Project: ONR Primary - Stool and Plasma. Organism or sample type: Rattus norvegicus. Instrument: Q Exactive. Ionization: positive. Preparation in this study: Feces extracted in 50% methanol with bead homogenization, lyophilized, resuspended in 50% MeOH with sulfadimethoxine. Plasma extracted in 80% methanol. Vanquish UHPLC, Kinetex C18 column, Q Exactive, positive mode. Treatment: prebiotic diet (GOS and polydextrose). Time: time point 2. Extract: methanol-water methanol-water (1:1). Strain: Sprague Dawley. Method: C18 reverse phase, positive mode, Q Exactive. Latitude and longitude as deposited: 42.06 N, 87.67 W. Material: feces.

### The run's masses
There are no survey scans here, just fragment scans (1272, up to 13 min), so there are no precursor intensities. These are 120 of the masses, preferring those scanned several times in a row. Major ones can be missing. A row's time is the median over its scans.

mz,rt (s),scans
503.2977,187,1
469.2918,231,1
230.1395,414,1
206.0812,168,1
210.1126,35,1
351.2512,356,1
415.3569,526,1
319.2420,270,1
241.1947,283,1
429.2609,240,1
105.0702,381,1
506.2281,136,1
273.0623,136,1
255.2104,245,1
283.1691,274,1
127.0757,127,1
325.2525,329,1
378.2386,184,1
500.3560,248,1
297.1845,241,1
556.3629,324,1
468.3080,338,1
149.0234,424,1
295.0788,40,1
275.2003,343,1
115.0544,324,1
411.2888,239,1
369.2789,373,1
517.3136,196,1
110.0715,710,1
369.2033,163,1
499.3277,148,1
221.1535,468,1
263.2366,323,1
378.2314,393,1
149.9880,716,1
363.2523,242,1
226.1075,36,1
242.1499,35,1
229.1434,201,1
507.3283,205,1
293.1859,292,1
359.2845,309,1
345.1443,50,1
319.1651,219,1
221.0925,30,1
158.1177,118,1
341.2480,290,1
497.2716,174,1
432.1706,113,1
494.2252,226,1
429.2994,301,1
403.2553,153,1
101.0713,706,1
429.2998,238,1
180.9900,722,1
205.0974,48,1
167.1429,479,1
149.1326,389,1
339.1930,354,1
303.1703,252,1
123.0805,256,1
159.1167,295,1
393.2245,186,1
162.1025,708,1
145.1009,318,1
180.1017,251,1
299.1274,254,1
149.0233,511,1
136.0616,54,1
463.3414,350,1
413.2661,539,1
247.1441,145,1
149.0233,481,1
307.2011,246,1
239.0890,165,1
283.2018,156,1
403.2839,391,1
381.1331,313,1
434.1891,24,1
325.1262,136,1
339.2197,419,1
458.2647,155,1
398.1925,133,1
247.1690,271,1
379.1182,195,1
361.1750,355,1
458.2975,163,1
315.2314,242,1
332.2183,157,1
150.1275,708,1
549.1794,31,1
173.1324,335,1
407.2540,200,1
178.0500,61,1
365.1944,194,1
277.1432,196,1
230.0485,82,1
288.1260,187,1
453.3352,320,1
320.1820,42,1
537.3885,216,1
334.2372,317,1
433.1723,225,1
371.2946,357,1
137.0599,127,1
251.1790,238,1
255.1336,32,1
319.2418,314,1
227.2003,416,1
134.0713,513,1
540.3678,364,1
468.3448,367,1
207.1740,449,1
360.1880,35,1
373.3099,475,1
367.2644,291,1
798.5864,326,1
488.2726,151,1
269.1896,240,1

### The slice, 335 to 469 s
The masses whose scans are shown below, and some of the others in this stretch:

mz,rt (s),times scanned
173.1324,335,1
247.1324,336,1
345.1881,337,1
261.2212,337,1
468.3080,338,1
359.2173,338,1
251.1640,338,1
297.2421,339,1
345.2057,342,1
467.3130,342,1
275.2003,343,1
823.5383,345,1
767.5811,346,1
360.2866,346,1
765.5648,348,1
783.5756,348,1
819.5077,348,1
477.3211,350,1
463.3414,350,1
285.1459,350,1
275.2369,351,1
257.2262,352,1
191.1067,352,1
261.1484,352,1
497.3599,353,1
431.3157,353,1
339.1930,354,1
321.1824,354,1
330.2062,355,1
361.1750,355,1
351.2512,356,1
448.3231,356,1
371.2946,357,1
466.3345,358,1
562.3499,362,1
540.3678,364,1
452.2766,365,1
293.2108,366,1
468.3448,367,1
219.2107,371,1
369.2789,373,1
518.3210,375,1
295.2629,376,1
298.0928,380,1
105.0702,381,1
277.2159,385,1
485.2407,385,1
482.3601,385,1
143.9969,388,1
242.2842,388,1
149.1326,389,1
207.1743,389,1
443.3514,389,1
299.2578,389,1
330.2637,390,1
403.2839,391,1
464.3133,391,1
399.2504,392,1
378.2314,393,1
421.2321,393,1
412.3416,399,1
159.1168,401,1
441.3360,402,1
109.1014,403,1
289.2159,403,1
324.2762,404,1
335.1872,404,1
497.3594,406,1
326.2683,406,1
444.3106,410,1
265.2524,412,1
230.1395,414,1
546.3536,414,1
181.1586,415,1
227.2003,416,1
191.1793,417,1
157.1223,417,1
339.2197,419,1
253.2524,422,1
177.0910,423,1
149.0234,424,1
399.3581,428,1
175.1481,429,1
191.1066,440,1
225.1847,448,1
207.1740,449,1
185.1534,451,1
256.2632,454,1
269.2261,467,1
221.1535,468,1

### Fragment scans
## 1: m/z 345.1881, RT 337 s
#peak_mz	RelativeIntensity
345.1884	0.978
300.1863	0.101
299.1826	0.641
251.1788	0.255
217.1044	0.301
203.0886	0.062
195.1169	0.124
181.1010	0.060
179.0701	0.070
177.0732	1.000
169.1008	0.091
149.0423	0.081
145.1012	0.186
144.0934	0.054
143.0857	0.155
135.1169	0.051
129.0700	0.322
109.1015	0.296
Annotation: C21H29O2S+; most likely C21H28O2S as [M+H]+. No structure assigned. (p = 0.87). Likely class: Prenol lipids.
Assigned peaks: 345.1884: C21H29O2S+ (precursor); 299.1826: C20H27S+; 251.1788: C19H23+; 217.1044: C14H17S+; 203.0886: C13H15S+; 195.1169: C15H15+; 181.1010: C14H13+; 177.0732: C11H13S+; 169.1008: C13H13+; 149.0423: C9H9S+; 145.1012: C11H13+; 143.0857: C11H11+; 135.1169: C10H15+; 129.0700: C10H9+; 109.1015: C8H13+

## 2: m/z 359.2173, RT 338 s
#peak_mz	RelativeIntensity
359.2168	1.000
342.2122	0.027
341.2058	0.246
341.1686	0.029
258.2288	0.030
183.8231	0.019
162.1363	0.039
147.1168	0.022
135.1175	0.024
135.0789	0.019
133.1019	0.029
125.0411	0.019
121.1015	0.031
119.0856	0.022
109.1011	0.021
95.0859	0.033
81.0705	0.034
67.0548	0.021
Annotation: Tentative composition C17H31N2O6+. A better scan would help confirm this.

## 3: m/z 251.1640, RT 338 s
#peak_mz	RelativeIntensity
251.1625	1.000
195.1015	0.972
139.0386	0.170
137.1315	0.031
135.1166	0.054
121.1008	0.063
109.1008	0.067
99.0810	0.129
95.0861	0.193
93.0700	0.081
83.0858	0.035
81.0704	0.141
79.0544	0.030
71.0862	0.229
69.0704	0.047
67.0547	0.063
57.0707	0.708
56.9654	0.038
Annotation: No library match. Formula: undetermined. Mass differences fit C4H8 to 195.1015. Fragments with one fitting formula: 135.1166 C10H15+, 121.1008 C9H13+, 109.1008 C8H13+, 99.0810 C6H11O+, 95.0861 C7H11+, 93.0700 C7H9+, 81.0704 C6H9+, 67.0547 C5H7+.

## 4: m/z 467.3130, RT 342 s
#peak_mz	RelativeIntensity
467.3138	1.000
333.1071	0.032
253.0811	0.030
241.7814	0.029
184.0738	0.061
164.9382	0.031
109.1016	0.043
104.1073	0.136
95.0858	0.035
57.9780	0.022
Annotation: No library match. Formula: undetermined. Fragments with one fitting formula: 109.1016 C8H13+, 104.1073 C5H14NO+, 95.0858 C7H11+. Commonly read as 104.1073 (choline), though other structures fit.

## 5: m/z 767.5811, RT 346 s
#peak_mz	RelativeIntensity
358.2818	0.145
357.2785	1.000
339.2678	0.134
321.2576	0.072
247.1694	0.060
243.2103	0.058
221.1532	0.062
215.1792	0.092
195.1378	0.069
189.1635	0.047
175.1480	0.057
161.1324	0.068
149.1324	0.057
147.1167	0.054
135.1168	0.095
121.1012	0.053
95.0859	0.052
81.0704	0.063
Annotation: Tentatively CC(CCC(=O)OC1CCC2(C)C(CCC3C2CC(O)C2(C)C(C(C)CCC(=O)O)CCC32)C1)C1CCC2C3CCC4CC(O)CCC4(C)C3CC(O)C12C or a related isomer (C48H78O7, [M+H]+). (p = 0.51). Likely class: Steroids and steroid derivatives.
Assigned peaks: 357.2785: C24H37O2+; 339.2678: C24H35O+; 321.2576: C24H33+; 247.1694: C16H23O2+; 243.2103: C18H27+; 221.1532: C14H21O2+; 215.1792: C16H23+; 195.1378: C12H19O2+; 189.1635: C14H21+; 175.1480: C13H19+; 161.1324: C12H17+; 149.1324: C11H17+; 147.1167: C11H15+; 135.1168: C10H15+; 121.1012: C9H13+; 95.0859: C7H11+; 81.0704: C6H9+

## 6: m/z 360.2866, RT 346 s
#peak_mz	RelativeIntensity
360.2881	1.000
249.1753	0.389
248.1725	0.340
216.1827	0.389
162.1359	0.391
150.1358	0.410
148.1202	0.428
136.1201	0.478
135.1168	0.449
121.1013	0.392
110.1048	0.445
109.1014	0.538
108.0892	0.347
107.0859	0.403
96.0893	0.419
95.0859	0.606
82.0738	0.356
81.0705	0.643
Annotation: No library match. Formula: undetermined. Fragments with one fitting formula: 135.1168 C10H15+, 121.1013 C9H13+, 109.1014 C8H13+, 107.0859 C8H11+, 95.0859 C7H11+, 81.0705 C6H9+.

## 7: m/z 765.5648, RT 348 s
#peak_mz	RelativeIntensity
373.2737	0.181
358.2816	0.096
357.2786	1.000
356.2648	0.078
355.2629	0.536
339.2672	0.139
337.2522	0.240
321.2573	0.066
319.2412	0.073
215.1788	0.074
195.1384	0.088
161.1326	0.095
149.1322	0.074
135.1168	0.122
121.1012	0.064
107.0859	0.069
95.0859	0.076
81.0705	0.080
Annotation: Tentatively CC(CCC(=O)OC1CCC2(C)C(C1)CC(O)C1C2CCC2(C)C(C(C)CCC(=O)O)CCC12)C1CCC2C3C(=O)CC4CC(O)CCC4(C)C3CCC12C or a related isomer (C48H76O7, [M+H]+). (p = 0.51). Likely class: Steroids and steroid derivatives. A better scan would help confirm this.
Possible structures (probability): CC(CCC(=O)OC1CCC2(C)C(C1)CC(O)C1C2CCC2(C)C(C(C)CCC(=O)O)CCC12)C1CCC2C3C(=O)CC4CC(O)CCC4(C)C3CCC12C as [M+H]+: 0.22; CC(CCC(=O)O)C1CCC2C3C(O)CC4CC(OC(=O)CCC(C)C5CCC6C7C(O)CC8CC(O)CCC8(C)C7CC(O)C56C)CCC4(C)C3CCC12C as [M+H-H2O]+: 0.07; CC(CCC(=O)OC1CCC2(C)C(CCC3C2CC(O)C2(C)C(C(C)CCC(=O)O)CCC32)C1)C1CCC2C3CCC4CC(O)CCC4(C)C3CC(=O)C12C as [M+H]+: 0.04; something else: 0.67
Assigned peaks: 373.2737: C24H37O3+; 357.2786: C24H37O2+; 355.2629: C24H35O2+; 337.2522: C24H33O+; 321.2573: C24H33+; 215.1788: C16H23+; 195.1384: C12H19O2+; 161.1326: C12H17+; 149.1322: C11H17+; 135.1168: C10H15+; 121.1012: C9H13+; 107.0859: C8H11+; 95.0859: C7H11+; 81.0705: C6H9+

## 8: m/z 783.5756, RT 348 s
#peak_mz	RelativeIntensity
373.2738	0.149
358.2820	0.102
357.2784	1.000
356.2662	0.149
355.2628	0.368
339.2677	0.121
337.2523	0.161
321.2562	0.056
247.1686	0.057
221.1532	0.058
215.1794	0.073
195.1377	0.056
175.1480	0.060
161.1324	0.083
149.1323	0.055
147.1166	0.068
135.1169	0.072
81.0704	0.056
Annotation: Tentatively CC(CCC(=O)O)C1CCC2C3C(O)CC4CC(OC(=O)CCC(C)C5CCC6C7C(O)CC8CC(O)CCC8(C)C7CC(O)C56C)CCC4(C)C3CCC12C or a related isomer (C48H78O8, [M+H]+). (p = 0.51).
Possible structures for C48H78O8 [M+H]+ (probability): CC(CCC(=O)O)C1CCC2C3C(O)CC4CC(OC(=O)CCC(C)C5CCC6C7C(O)CC8CC(O)CCC8(C)C7CC(O)C56C)CCC4(C)C3CCC12C: 0.38; CC(CCC(=O)OC1CCC2(C)C(C1)CC(O)C1C2CC(O)C2(C)C(C(C)CCC(=O)O)CCC12)C1CCC2C3CCC4CC(O)CCC4(C)C3CC(O)C12C: 0.10; CC(CCC(=O)OC1CCC2(C)C(C1)CC(O)C1C2CC(O)C2(C)C(C(C)CCC(=O)O)CCC12)C1CCC2C3C(O)CC4CC(O)CCC4(C)C3CCC12C: 0.07; something else: 0.45
Assigned peaks: 373.2738: C24H37O3+; 357.2784: C24H37O2+; 355.2628: C24H35O2+; 339.2677: C24H35O+; 337.2523: C24H33O+; 247.1686: C16H23O2+; 221.1532: C14H21O2+; 215.1794: C16H23+; 195.1377: C12H19O2+; 175.1480: C13H19+; 161.1324: C12H17+; 149.1323: C11H17+; 147.1166: C11H15+; 135.1169: C10H15+; 81.0704: C6H9+

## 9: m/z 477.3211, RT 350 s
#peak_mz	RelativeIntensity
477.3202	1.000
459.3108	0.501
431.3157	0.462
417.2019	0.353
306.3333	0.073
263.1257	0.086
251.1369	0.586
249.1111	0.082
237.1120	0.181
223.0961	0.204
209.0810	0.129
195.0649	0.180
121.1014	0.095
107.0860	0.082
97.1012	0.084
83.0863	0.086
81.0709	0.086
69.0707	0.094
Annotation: The ion is C28H45O6+. (p = 0.96).
Possible structures for C28H44O6 [M+H]+ (probability): Cc1c(O)c(O)c(C)c2c1OC(C)(CCCC(C)CCCC(C)CCCC(C)C(=O)O)CC2=O: 0.07; COC1=C(OC)C(=O)C(CCCCCCCCCC=CCCCCCCCC(=O)O)=C(C)C1=O (in silico): 0.06; something else: 0.87
Assigned peaks: 477.3202: C28H45O6+ (precursor); 459.3108: C28H43O5+; 431.3157: C27H43O4+; 237.1120: C13H17O4+; 223.0961: C12H15O4+; 209.0810: C11H13O4+; 195.0649: C10H11O4+; 121.1014: C9H13+; 107.0860: C8H11+; 97.1012: C7H13+; 83.0863: C6H11+; 81.0709: C6H9+; 69.0707: C5H9+

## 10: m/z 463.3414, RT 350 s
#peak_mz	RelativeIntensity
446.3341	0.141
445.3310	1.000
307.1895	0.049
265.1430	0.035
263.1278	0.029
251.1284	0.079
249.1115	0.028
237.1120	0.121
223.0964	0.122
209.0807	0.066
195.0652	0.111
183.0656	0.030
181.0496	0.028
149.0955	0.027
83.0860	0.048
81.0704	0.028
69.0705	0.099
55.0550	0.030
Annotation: Tentative composition C28H47O5+. (p = 0.66).
Assigned peaks: 445.3310: C28H45O4+; 251.1284: C14H19O4+; 237.1120: C13H17O4+; 223.0964: C12H15O4+; 209.0807: C11H13O4+; 195.0652: C10H11O4+; 83.0860: C6H11+; 69.0705: C5H9+

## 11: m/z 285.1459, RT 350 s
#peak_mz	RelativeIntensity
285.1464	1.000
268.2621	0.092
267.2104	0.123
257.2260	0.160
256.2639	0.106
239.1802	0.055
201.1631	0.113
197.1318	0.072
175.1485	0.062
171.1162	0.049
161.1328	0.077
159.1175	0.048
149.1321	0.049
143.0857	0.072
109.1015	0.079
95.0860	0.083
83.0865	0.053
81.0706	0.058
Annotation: Tentative composition C16H22NaO3+. A better scan would help confirm this. (p = 0.84).
Possible structures for C16H22O3 [M+Na]+ (probability): fencibutirol, CCC(C(=O)O)C1(O)CCC(c2ccccc2)CC1: 0.17; something else: 0.83
Assigned peaks: 285.1464: C16H22NaO3+ (precursor); 201.1631: C15H21+; 197.1318: C15H17+; 175.1485: C13H19+; 171.1162: C13H15+; 161.1328: C12H17+; 159.1175: C12H15+; 149.1321: C11H17+; 143.0857: C11H11+; 109.1015: C8H13+; 95.0860: C7H11+; 83.0865: C6H11+; 81.0706: C6H9+

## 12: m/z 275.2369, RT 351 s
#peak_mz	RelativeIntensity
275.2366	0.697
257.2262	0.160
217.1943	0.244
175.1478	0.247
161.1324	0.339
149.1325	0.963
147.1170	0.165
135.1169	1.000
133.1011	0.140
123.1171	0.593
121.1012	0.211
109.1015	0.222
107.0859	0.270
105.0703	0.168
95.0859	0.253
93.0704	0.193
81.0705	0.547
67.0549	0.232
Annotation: The ion is C19H31O+. (p = 1.00).
Assigned peaks: 275.2366: C19H31O+ (precursor); 257.2262: C19H29+; 175.1478: C13H19+; 161.1324: C12H17+; 149.1325: C11H17+; 147.1170: C11H15+; 135.1169: C10H15+; 133.1011: C10H13+; 123.1171: C9H15+; 121.1012: C9H13+; 109.1015: C8H13+; 107.0859: C8H11+; 105.0703: C8H9+; 95.0859: C7H11+; 93.0704: C7H9+; 81.0705: C6H9+; 67.0549: C5H7+

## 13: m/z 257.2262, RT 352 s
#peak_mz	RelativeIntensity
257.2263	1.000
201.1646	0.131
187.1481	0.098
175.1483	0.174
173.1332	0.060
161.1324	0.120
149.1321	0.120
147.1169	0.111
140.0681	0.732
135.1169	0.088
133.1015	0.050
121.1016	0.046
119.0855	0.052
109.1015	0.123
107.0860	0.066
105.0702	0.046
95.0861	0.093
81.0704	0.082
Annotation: The ion is C19H29+. (p = 1.00).
Assigned peaks: 257.2263: C19H29+ (precursor); 201.1646: C15H21+; 187.1481: C14H19+; 175.1483: C13H19+; 173.1332: C13H17+; 161.1324: C12H17+; 149.1321: C11H17+; 147.1169: C11H15+; 135.1169: C10H15+; 133.1015: C10H13+; 121.1016: C9H13+; 119.0855: C9H11+; 109.1015: C8H13+; 107.0860: C8H11+; 105.0702: C8H9+; 95.0861: C7H11+; 81.0704: C6H9+

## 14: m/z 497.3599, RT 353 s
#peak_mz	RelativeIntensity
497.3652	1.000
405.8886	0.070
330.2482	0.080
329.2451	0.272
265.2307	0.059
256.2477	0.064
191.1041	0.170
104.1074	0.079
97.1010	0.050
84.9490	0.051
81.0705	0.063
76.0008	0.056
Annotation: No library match. Formula: undetermined. Fragments with one fitting formula: 104.1074 C5H14NO+, 97.1010 C7H13+, 81.0705 C6H9+. Commonly read as 104.1074 (choline), though other structures fit.

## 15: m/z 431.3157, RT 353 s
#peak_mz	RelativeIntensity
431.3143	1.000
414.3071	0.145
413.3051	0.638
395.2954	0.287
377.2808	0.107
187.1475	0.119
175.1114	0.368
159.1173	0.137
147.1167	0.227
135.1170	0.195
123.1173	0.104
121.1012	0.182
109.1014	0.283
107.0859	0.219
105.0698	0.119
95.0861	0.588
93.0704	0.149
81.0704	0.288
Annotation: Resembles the [M+H-H2O]+ spectrum of Deoxycholic acid (CC(CCC(=O)O)C1CCC2C3CCC4CC(O)CCC4(C)C3CC(O)C12C, m/z 375.2894); the precursor differs by +C3H4O. 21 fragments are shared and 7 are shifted. That gives C27H43O4+. The link is tentative.
Assigned peaks: 431.3143: C27H43O4+ (precursor); 413.3051: C27H41O3+; 395.2954: C27H39O2+; 187.1475: C14H19+; 175.1114: C12H15O+; 159.1173: C12H15+; 147.1167: C11H15+; 135.1170: C10H15+; 123.1173: C9H15+; 121.1012: C9H13+; 109.1014: C8H13+; 107.0859: C8H11+; 105.0698: C8H9+; 95.0861: C7H11+; 93.0704: C7H9+; 81.0704: C6H9+

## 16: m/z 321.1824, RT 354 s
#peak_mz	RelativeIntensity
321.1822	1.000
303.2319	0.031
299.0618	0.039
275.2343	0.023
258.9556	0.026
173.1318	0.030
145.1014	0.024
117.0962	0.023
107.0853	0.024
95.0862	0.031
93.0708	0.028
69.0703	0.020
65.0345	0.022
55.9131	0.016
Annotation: The ion is C20H26NaO2+. Another ion of the same compound would help confirm this.

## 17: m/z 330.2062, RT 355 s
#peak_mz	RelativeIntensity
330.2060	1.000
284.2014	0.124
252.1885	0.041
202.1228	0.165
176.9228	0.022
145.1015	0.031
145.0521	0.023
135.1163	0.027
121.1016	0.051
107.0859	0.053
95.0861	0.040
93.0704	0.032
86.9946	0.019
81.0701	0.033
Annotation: C20H28NO3+; most likely C20H27NO3 as [M+H]+. No structure assigned. (p = 0.74).
Assigned peaks: 330.2060: C20H28NO3+ (precursor); 284.2014: C19H26NO+; 252.1885: C19H24+•; 202.1228: C13H16NO+; 145.1015: C11H13+; 145.0521: C9H7NO+•; 135.1163: C10H15+; 121.1016: C9H13+; 107.0859: C8H11+; 95.0861: C7H11+; 93.0704: C7H9+; 81.0701: C6H9+

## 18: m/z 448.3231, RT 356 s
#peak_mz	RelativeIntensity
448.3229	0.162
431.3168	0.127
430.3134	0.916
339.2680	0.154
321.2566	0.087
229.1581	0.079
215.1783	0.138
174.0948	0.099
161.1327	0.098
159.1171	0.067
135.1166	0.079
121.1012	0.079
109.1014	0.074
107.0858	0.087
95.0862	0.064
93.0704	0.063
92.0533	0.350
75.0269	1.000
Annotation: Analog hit: Met-DCA | CSCCC(NC(=O)CCC(C)C1CCC2C3CCC4CC(O)CCC4(C)C3CC(O)C12C)C(=O)O | [M+H-H2O]+ | delta -58.0055 | -C2H2O2. (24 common, 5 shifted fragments) That gives C27H46NO2S+. The formula is firmer than the structure.
Assigned peaks: 448.3229: C27H46NO2S+ (precursor); 430.3134: C27H44NOS+; 339.2680: C24H35O+; 229.1581: C16H21O+; 174.0948: C8H16NOS+; 161.1327: C12H17+; 159.1171: C12H15+; 135.1166: C10H15+; 121.1012: C9H13+; 109.1014: C8H13+; 107.0858: C8H11+; 95.0862: C7H11+; 93.0704: C7H9+; 92.0533: C3H10NS+; 75.0269: C3H7S+

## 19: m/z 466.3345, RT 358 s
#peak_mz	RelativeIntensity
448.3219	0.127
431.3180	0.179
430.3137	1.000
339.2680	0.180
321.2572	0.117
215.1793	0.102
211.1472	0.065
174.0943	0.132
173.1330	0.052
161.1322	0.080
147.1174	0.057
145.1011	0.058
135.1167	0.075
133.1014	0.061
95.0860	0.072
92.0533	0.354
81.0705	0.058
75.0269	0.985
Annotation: Tentatively CSCCNC(=O)CCC(C)C1CCC2C3CCC4CC(O)CCC4(C)C3CC(O)C12C or a related isomer (C27H47NO3S, [M+H]+). (p = 0.52). Likely class: Steroids and steroid derivatives.
Possible structures for C27H47NO3S [M+H]+ (probability): CSCCNC(=O)CCC(C)C1CCC2C3CCC4CC(O)CCC4(C)C3CC(O)C12C: 0.25; CSCCNC(=O)CCC(C)C1CCC2C3C(O)CC4CC(O)CCC4(C)C3CCC12C: 0.19; something else: 0.56
Assigned peaks: 430.3137: C27H44NOS+; 339.2680: C24H35O+; 321.2572: C24H33+; 215.1793: C16H23+; 174.0943: C8H16NOS+; 173.1330: C13H17+; 161.1322: C12H17+; 147.1174: C11H15+; 145.1011: C11H13+; 135.1167: C10H15+; 133.1014: C10H13+; 95.0860: C7H11+; 92.0533: C3H10NS+; 81.0705: C6H9+; 75.0269: C3H7S+

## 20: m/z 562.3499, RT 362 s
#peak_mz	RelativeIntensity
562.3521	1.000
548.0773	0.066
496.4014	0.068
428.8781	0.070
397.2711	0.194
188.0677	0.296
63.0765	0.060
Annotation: Tentatively Phe-DCA, CC(CCC(=O)NC(Cc1ccccc1)C(=O)O)C1CCC2C3CCC4CC(O)CCC4(C)C3CC(O)C12C or a related isomer (C33H49NO5, [M+Na]+). (p = 0.69).
Possible structures for C33H49NO5 [M+Na]+ (probability): Phe-DCA, CC(CCC(=O)NC(Cc1ccccc1)C(=O)O)C1CCC2C3CCC4CC(O)CCC4(C)C3CC(O)C12C: 0.50; something else: 0.50
Assigned peaks: 562.3521: C33H49NNaO5+ (precursor); 397.2711: C24H38NaO3+; 188.0677: C9H11NNaO2+

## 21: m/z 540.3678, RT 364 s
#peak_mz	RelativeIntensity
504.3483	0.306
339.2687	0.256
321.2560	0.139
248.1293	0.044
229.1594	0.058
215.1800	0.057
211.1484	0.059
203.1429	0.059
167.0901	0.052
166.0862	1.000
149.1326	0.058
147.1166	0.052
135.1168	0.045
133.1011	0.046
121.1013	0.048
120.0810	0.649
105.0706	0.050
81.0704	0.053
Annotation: Appears at about the same time as scan 20, and the two masses fit one molecule, C33H49NO5, as [M+Na]+ there and [M+H]+ here. [M+H]+ of Phe-DCA (C33H49NO5); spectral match. CC(CCC(=O)NC(Cc1ccccc1)C(=O)O)C1CCC2C3CCC4CC(O)CCC4(C)C3CC(O)C12C The isomer Phenylalanine conjugated chenodeoxycholic acid (CC(CCC(=O)NC(Cc1ccccc1)C(=O)O)C1CCC2C3C(O)CC4CC(O)CCC4(C)C3CCC12C) fits about as well.
Assigned peaks: 504.3483: C33H46NO3+; 339.2687: C24H35O+; 248.1293: C14H18NO3+; 229.1594: C16H21O+; 215.1800: C16H23+; 211.1484: C16H19+; 203.1429: C14H19O+; 166.0862: C9H12NO2+; 149.1326: C11H17+; 147.1166: C11H15+; 135.1168: C10H15+; 133.1011: C10H13+; 121.1013: C9H13+; 120.0810: C8H10N+; 105.0706: C8H9+; 81.0704: C6H9+

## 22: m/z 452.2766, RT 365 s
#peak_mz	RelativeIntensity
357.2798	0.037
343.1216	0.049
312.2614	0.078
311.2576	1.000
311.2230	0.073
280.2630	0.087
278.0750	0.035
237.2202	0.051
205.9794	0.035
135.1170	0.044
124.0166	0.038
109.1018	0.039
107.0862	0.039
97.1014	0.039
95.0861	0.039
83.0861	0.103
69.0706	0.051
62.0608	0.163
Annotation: Fragments are those of a lysophosphatidylethanolamine. Mass fits LPE 16:1, C21H42NO7P, as [M+H]+.
Assigned peaks: 311.2576: C19H35O3+; 311.2230: C18H31O4+; 280.2630: C18H34NO+; 135.1170: C10H15+; 83.0861: C6H11+; 69.0706: C5H9+; 62.0608: C2H8NO+

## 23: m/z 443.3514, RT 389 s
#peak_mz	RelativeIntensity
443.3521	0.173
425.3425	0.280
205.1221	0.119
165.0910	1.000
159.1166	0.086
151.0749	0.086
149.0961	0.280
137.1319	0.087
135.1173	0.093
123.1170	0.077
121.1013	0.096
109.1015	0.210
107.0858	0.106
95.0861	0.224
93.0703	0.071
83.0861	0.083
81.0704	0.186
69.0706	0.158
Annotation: The ion is C29H47O3+. (p = 0.99). Likely class: Steroids and steroid derivatives.
Assigned peaks: 443.3521: C29H47O3+ (precursor); 425.3425: C29H45O2+; 205.1221: C13H17O2+; 165.0910: C10H13O2+; 159.1166: C12H15+; 151.0749: C9H11O2+; 149.0961: C10H13O+; 137.1319: C10H17+; 135.1173: C10H15+; 123.1170: C9H15+; 121.1013: C9H13+; 109.1015: C8H13+; 107.0858: C8H11+; 95.0861: C7H11+; 93.0703: C7H9+; 83.0861: C6H11+; 81.0704: C6H9+; 69.0706: C5H9+

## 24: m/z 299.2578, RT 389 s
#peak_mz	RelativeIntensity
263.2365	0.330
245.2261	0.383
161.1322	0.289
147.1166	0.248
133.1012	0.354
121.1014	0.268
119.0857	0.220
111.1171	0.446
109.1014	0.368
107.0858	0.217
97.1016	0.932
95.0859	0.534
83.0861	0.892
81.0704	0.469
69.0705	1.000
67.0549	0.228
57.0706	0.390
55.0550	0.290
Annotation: The ion is C18H35O3+. (p = 1.00).
Assigned peaks: 263.2365: C18H31O+; 245.2261: C18H29+; 161.1322: C12H17+; 147.1166: C11H15+; 133.1012: C10H13+; 121.1014: C9H13+; 119.0857: C9H11+; 111.1171: C8H15+; 109.1014: C8H13+; 107.0858: C8H11+; 97.1016: C7H13+; 95.0859: C7H11+; 83.0861: C6H11+; 81.0704: C6H9+; 69.0705: C5H9+; 67.0549: C5H7+; 57.0706: C4H9+; 55.0550: C4H7+

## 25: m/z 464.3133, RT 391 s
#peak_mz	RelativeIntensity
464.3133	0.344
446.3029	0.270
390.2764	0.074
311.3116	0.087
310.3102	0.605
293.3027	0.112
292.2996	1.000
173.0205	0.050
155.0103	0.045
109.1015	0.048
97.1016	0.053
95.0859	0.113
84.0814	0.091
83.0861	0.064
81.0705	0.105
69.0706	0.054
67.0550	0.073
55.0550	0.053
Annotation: C23H47NO6P+; most likely C23H46NO6P as [M+H]+. No structure assigned. (p = 0.97). Likely class: Glycerophospholipids.
Possible structures for C23H46NO6P [M+H]+ (probability): CCCCCC=CCC=CCCCCCCCCNCCOP(=O)(O)OCC(O)CO (in silico): 0.13; something else: 0.87
Assigned peaks: 464.3133: C23H47NO6P+ (precursor); 446.3029: C23H45NO5P+; 390.2764: C20H41NO4P+; 310.3102: C20H40NO+; 292.2996: C20H38N+; 173.0205: C3H10O6P+; 155.0103: C3H8O5P+; 109.1015: C8H13+; 97.1016: C7H13+; 95.0859: C7H11+; 84.0814: C5H10N+; 83.0861: C6H11+; 81.0705: C6H9+; 69.0706: C5H9+; 67.0550: C5H7+; 55.0550: C4H7+

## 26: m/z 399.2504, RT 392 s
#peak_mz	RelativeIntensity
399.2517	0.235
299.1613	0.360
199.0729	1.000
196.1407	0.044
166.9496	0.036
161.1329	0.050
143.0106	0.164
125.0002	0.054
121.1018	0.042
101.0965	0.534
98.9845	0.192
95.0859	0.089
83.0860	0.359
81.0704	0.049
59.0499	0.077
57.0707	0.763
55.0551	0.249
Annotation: Best structure, with high confidence: Tri(butoxyethyl)phosphate, CCCCOCCOP(=O)(OCCOCCCC)OCCOCCCC (C18H39O7P, [M+H]+). (p = 0.97). Likely class: Organic phosphoric acids and derivatives.
Possible structures for C18H39O7P [M+H]+ (probability): Tri(butoxyethyl)phosphate, CCCCOCCOP(=O)(OCCOCCCC)OCCOCCCC: 0.97; something else: 0.03
Assigned peaks: 399.2517: C18H40O7P+ (precursor); 299.1613: C12H28O6P+ from *OP(=O)(OCCOCCCC)OCCOCCCC; 199.0729: C6H16O5P+; 161.1329: C12H17+; 143.0106: C2H8O5P+; 125.0002: C2H6O4P+; 121.1018: C9H13+; 101.0965: C6H13O+ from *CCOCCCC; 98.9845: H4O4P+; 95.0859: C7H11+; 83.0860: C6H11+; 81.0704: C6H9+; 59.0499: C3H7O+; 57.0707: C4H9+ from *CCCC; 55.0551: C4H7+

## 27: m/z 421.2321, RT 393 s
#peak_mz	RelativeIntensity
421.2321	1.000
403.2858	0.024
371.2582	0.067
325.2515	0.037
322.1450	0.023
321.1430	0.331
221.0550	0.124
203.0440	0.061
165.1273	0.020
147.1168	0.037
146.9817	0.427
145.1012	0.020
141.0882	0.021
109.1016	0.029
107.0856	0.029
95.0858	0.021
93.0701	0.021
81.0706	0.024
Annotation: Elutes with scan 26, and the two masses fit one molecule, C18H39O7P, as [M+H]+ there and [M+Na]+ here. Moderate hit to Tri(butoxyethyl)phosphate, O(CCCC)CCOP(=O)(OCCOCCCC)OCCOCCCC; C18H39O7P as [M+Na]+. The formula is firmer than the structure. (Organic acids and derivatives > Organic phosphoric acids and derivatives).
Assigned peaks: 421.2321: C18H39NaO7P+ (precursor); 321.1430: C12H27NaO6P+; 221.0550: C6H15NaO5P+; 203.0440: C6H13NaO4P+; 146.9817: C2H5NaO4P+; 141.0882: C6H14NaO2+

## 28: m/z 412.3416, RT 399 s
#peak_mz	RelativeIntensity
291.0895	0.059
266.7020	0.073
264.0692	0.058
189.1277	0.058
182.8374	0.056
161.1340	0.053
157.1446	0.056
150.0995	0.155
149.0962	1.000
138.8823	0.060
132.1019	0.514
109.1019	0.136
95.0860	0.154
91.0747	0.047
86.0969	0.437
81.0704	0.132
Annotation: The ion is C24H46NO4+. (p = 0.98). Likely class: Carboxylic acids and derivatives.
Assigned peaks: 189.1277: C13H17O+; 149.0962: C10H13O+; 132.1019: C6H14NO2+; 109.1019: C8H13+; 95.0860: C7H11+; 91.0747: C4H11O2+; 86.0969: C5H12N+; 81.0704: C6H9+

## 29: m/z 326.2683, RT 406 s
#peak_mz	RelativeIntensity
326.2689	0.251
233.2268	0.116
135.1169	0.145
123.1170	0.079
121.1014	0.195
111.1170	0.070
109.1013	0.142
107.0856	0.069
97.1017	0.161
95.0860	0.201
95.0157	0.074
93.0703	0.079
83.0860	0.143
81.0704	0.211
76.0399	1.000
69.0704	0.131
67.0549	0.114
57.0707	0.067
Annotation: The ion is C19H36NO3+. (p = 1.00). Likely class: Carboxylic acids and derivatives.
Assigned peaks: 326.2689: C19H36NO3+ (precursor); 233.2268: C17H29+; 135.1169: C10H15+; 123.1170: C9H15+; 121.1014: C9H13+; 111.1170: C8H15+; 109.1013: C8H13+; 107.0856: C8H11+; 97.1017: C7H13+; 95.0860: C7H11+; 93.0703: C7H9+; 83.0860: C6H11+; 81.0704: C6H9+; 76.0399: C2H6NO2+; 69.0704: C5H9+; 67.0549: C5H7+; 57.0707: C4H9+

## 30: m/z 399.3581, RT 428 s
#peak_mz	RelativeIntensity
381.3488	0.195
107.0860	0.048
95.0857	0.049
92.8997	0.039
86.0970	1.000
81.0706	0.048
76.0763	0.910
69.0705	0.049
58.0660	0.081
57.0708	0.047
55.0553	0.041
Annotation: C23H47N2O3+; most likely C23H46N2O3 as [M+H]+. No structure assigned. (p = 0.93). Likely class: Carboxylic acids and derivatives.
Assigned peaks: 381.3488: C23H45N2O2+; 107.0860: C8H11+; 95.0857: C7H11+; 86.0970: C5H12N+; 81.0706: C6H9+; 76.0763: C3H10NO+; 69.0705: C5H9+; 58.0660: C3H8N+; 57.0708: C4H9+; 55.0553: C4H7+

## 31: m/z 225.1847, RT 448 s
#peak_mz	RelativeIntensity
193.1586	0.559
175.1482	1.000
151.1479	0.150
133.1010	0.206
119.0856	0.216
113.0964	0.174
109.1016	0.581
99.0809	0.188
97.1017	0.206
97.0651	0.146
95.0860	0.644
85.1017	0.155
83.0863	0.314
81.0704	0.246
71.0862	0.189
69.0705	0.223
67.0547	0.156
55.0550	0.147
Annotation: The ion is C14H25O2+. (p = 0.98).
Assigned peaks: 193.1586: C13H21O+; 175.1482: C13H19+; 151.1479: C11H19+; 119.0856: C9H11+; 113.0964: C7H13O+; 109.1016: C8H13+; 99.0809: C6H11O+; 97.1017: C7H13+; 97.0651: C6H9O+; 95.0860: C7H11+; 85.1017: C6H13+; 83.0863: C6H11+; 81.0704: C6H9+; 71.0862: C5H11+; 69.0705: C5H9+; 67.0547: C5H7+; 55.0550: C4H7+

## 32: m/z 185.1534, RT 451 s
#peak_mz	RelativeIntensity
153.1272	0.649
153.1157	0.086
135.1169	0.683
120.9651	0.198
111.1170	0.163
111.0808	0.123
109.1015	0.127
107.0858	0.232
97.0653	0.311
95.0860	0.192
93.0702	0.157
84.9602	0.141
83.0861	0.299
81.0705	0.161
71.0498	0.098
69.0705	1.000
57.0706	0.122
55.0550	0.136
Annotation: The ion is C11H21O2+. (p = 1.00).
Assigned peaks: 153.1272: C10H17O+; 135.1169: C10H15+; 111.1170: C8H15+; 111.0808: C7H11O+; 109.1015: C8H13+; 107.0858: C8H11+; 97.0653: C6H9O+; 95.0860: C7H11+; 93.0702: C7H9+; 83.0861: C6H11+; 81.0705: C6H9+; 71.0498: C4H7O+; 69.0705: C5H9+; 57.0706: C4H9+; 55.0550: C4H7+

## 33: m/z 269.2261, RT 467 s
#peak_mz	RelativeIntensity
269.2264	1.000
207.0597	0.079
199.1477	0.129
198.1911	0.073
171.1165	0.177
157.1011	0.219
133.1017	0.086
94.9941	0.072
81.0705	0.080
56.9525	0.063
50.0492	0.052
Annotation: The ion is C20H29+. (p = 0.95).
Assigned peaks: 269.2264: C20H29+ (precursor); 199.1477: C15H19+; 171.1165: C13H15+; 157.1011: C12H13+; 133.1017: C10H13+; 81.0705: C6H9+

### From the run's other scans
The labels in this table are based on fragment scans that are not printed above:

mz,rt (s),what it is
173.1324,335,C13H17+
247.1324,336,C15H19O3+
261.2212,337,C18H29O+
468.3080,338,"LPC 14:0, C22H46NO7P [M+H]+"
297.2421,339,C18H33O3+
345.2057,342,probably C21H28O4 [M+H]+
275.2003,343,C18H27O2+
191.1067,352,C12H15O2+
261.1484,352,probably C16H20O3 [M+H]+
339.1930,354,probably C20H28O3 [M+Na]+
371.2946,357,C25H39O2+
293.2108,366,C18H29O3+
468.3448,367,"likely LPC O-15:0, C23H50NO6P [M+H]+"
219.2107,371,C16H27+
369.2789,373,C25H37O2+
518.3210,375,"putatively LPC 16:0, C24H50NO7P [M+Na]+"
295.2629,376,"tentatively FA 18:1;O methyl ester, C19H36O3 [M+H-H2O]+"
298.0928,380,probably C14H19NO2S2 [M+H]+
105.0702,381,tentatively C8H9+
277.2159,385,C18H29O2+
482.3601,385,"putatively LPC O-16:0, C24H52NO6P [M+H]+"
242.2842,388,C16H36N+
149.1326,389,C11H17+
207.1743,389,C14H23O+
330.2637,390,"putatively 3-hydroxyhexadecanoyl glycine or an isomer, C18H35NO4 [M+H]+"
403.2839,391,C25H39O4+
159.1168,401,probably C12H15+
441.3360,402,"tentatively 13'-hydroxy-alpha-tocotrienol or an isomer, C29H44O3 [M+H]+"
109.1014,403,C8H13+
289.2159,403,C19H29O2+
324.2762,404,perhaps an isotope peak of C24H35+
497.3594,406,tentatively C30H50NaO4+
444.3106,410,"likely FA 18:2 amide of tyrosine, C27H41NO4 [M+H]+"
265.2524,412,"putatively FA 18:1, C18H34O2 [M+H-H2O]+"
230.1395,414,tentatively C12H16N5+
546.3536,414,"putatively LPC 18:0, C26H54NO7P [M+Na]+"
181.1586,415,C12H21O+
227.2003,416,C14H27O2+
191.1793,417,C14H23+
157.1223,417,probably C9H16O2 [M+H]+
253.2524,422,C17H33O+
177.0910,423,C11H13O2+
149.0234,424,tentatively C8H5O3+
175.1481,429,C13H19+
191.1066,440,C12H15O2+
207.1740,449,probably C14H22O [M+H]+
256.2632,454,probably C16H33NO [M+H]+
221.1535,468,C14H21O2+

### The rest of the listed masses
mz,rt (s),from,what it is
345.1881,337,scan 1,probably C21H28O2S [M+H]+
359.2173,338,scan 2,tentatively C17H31N2O6+
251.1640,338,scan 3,not assigned
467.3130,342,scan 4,not assigned
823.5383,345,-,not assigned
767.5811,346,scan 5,"tentatively CC(CCC(=O)OC1CCC2(C)C(CCC3C2CC(O)C2(C)C(C(C)CCC(=O)O)CCC32)C1)C1CCC2C3CCC4CC(O)CCC4(C)C3CC(O)C12C or an isomer, C48H78O7 [M+H]+"
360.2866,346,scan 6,not assigned
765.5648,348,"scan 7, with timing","tentatively CC(CCC(=O)OC1CCC2(C)C(C1)CC(O)C1C2CCC2(C)C(C(C)CCC(=O)O)CCC12)C1CCC2C3C(=O)CC4CC(O)CCC4(C)C3CCC12C or an isomer, C48H76O7 [M+H]+, though it may just be [M+H-H2O]+ of the molecule that gives 783.5756 (C48H78O8)"
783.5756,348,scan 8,"tentatively CC(CCC(=O)O)C1CCC2C3C(O)CC4CC(OC(=O)CCC(C)C5CCC6C7C(O)CC8CC(O)CCC8(C)C7CC(O)C56C)CCC4(C)C3CCC12C or an isomer, C48H78O8 [M+H]+"
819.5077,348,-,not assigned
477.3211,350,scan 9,C28H45O6+
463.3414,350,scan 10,tentatively C28H47O5+
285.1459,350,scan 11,tentatively C16H22NaO3+
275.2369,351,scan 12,C19H31O+
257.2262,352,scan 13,C19H29+
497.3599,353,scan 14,not assigned
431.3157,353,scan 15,C27H43O4+
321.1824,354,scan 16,probably C20H26NaO2+
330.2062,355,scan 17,probably C20H27NO3 [M+H]+
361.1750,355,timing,probably [M+2Na-H]+ of the molecule that gives 339.1930 (C20H28O3)
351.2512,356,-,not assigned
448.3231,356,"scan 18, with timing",probably [M+H-H2O]+ of the molecule that gives 466.3345 (C27H47NO3S)
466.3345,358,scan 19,"tentatively CSCCNC(=O)CCC(C)C1CCC2C3CCC4CC(O)CCC4(C)C3CC(O)C12C or an isomer, C27H47NO3S [M+H]+"
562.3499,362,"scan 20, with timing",probably [M+Na]+ of the molecule that gives 540.3678 (putatively Phe-DCA or an isomer)
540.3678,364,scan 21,"putatively Phe-DCA or an isomer, C33H49NO5 [M+H]+"
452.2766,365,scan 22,"LPE 16:1, C21H42NO7P [M+H]+"
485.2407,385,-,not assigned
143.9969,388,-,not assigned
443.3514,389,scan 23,C29H47O3+
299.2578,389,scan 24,C18H35O3+
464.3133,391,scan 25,probably C23H46NO6P [M+H]+
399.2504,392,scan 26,"Tri(butoxyethyl)phosphate, C18H39O7P [M+H]+, usually a lab contaminant"
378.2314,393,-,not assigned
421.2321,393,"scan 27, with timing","probably [M+Na]+ of the molecule that gives 399.2504 (Tri(butoxyethyl)phosphate), usually a lab contaminant"
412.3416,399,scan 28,C24H46NO4+
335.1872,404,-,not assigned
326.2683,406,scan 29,C19H36NO3+
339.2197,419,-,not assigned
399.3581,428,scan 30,probably C23H46N2O3 [M+H]+
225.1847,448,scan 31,C14H25O2+
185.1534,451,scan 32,C11H21O2+
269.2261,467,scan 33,C20H29+

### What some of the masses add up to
- At 354 s, 2 masses probably come from one molecule, C20H28O3: 339.1930 [M+Na]+ and 361.1750 [M+2Na-H]+.
- At 358 s, 2 masses probably come from one molecule, tentatively CSCCNC(=O)CCC(C)C1CCC2C3CCC4CC(O)CCC4(C)C3CC(O)C12C or an isomer (C27H47NO3S): 466.3345 [M+H]+ and 448.3231 [M+H-H2O]+.
- At 364 s, 2 masses probably come from one molecule, putatively Phe-DCA or an isomer (C33H49NO5): 540.3678 [M+H]+ and 562.3499 [M+Na]+.
- At 392 s, 2 masses probably come from one molecule, Tri(butoxyethyl)phosphate (C18H39O7P), usually a lab contaminant: 399.2504 [M+H]+ and 421.2321 [M+Na]+.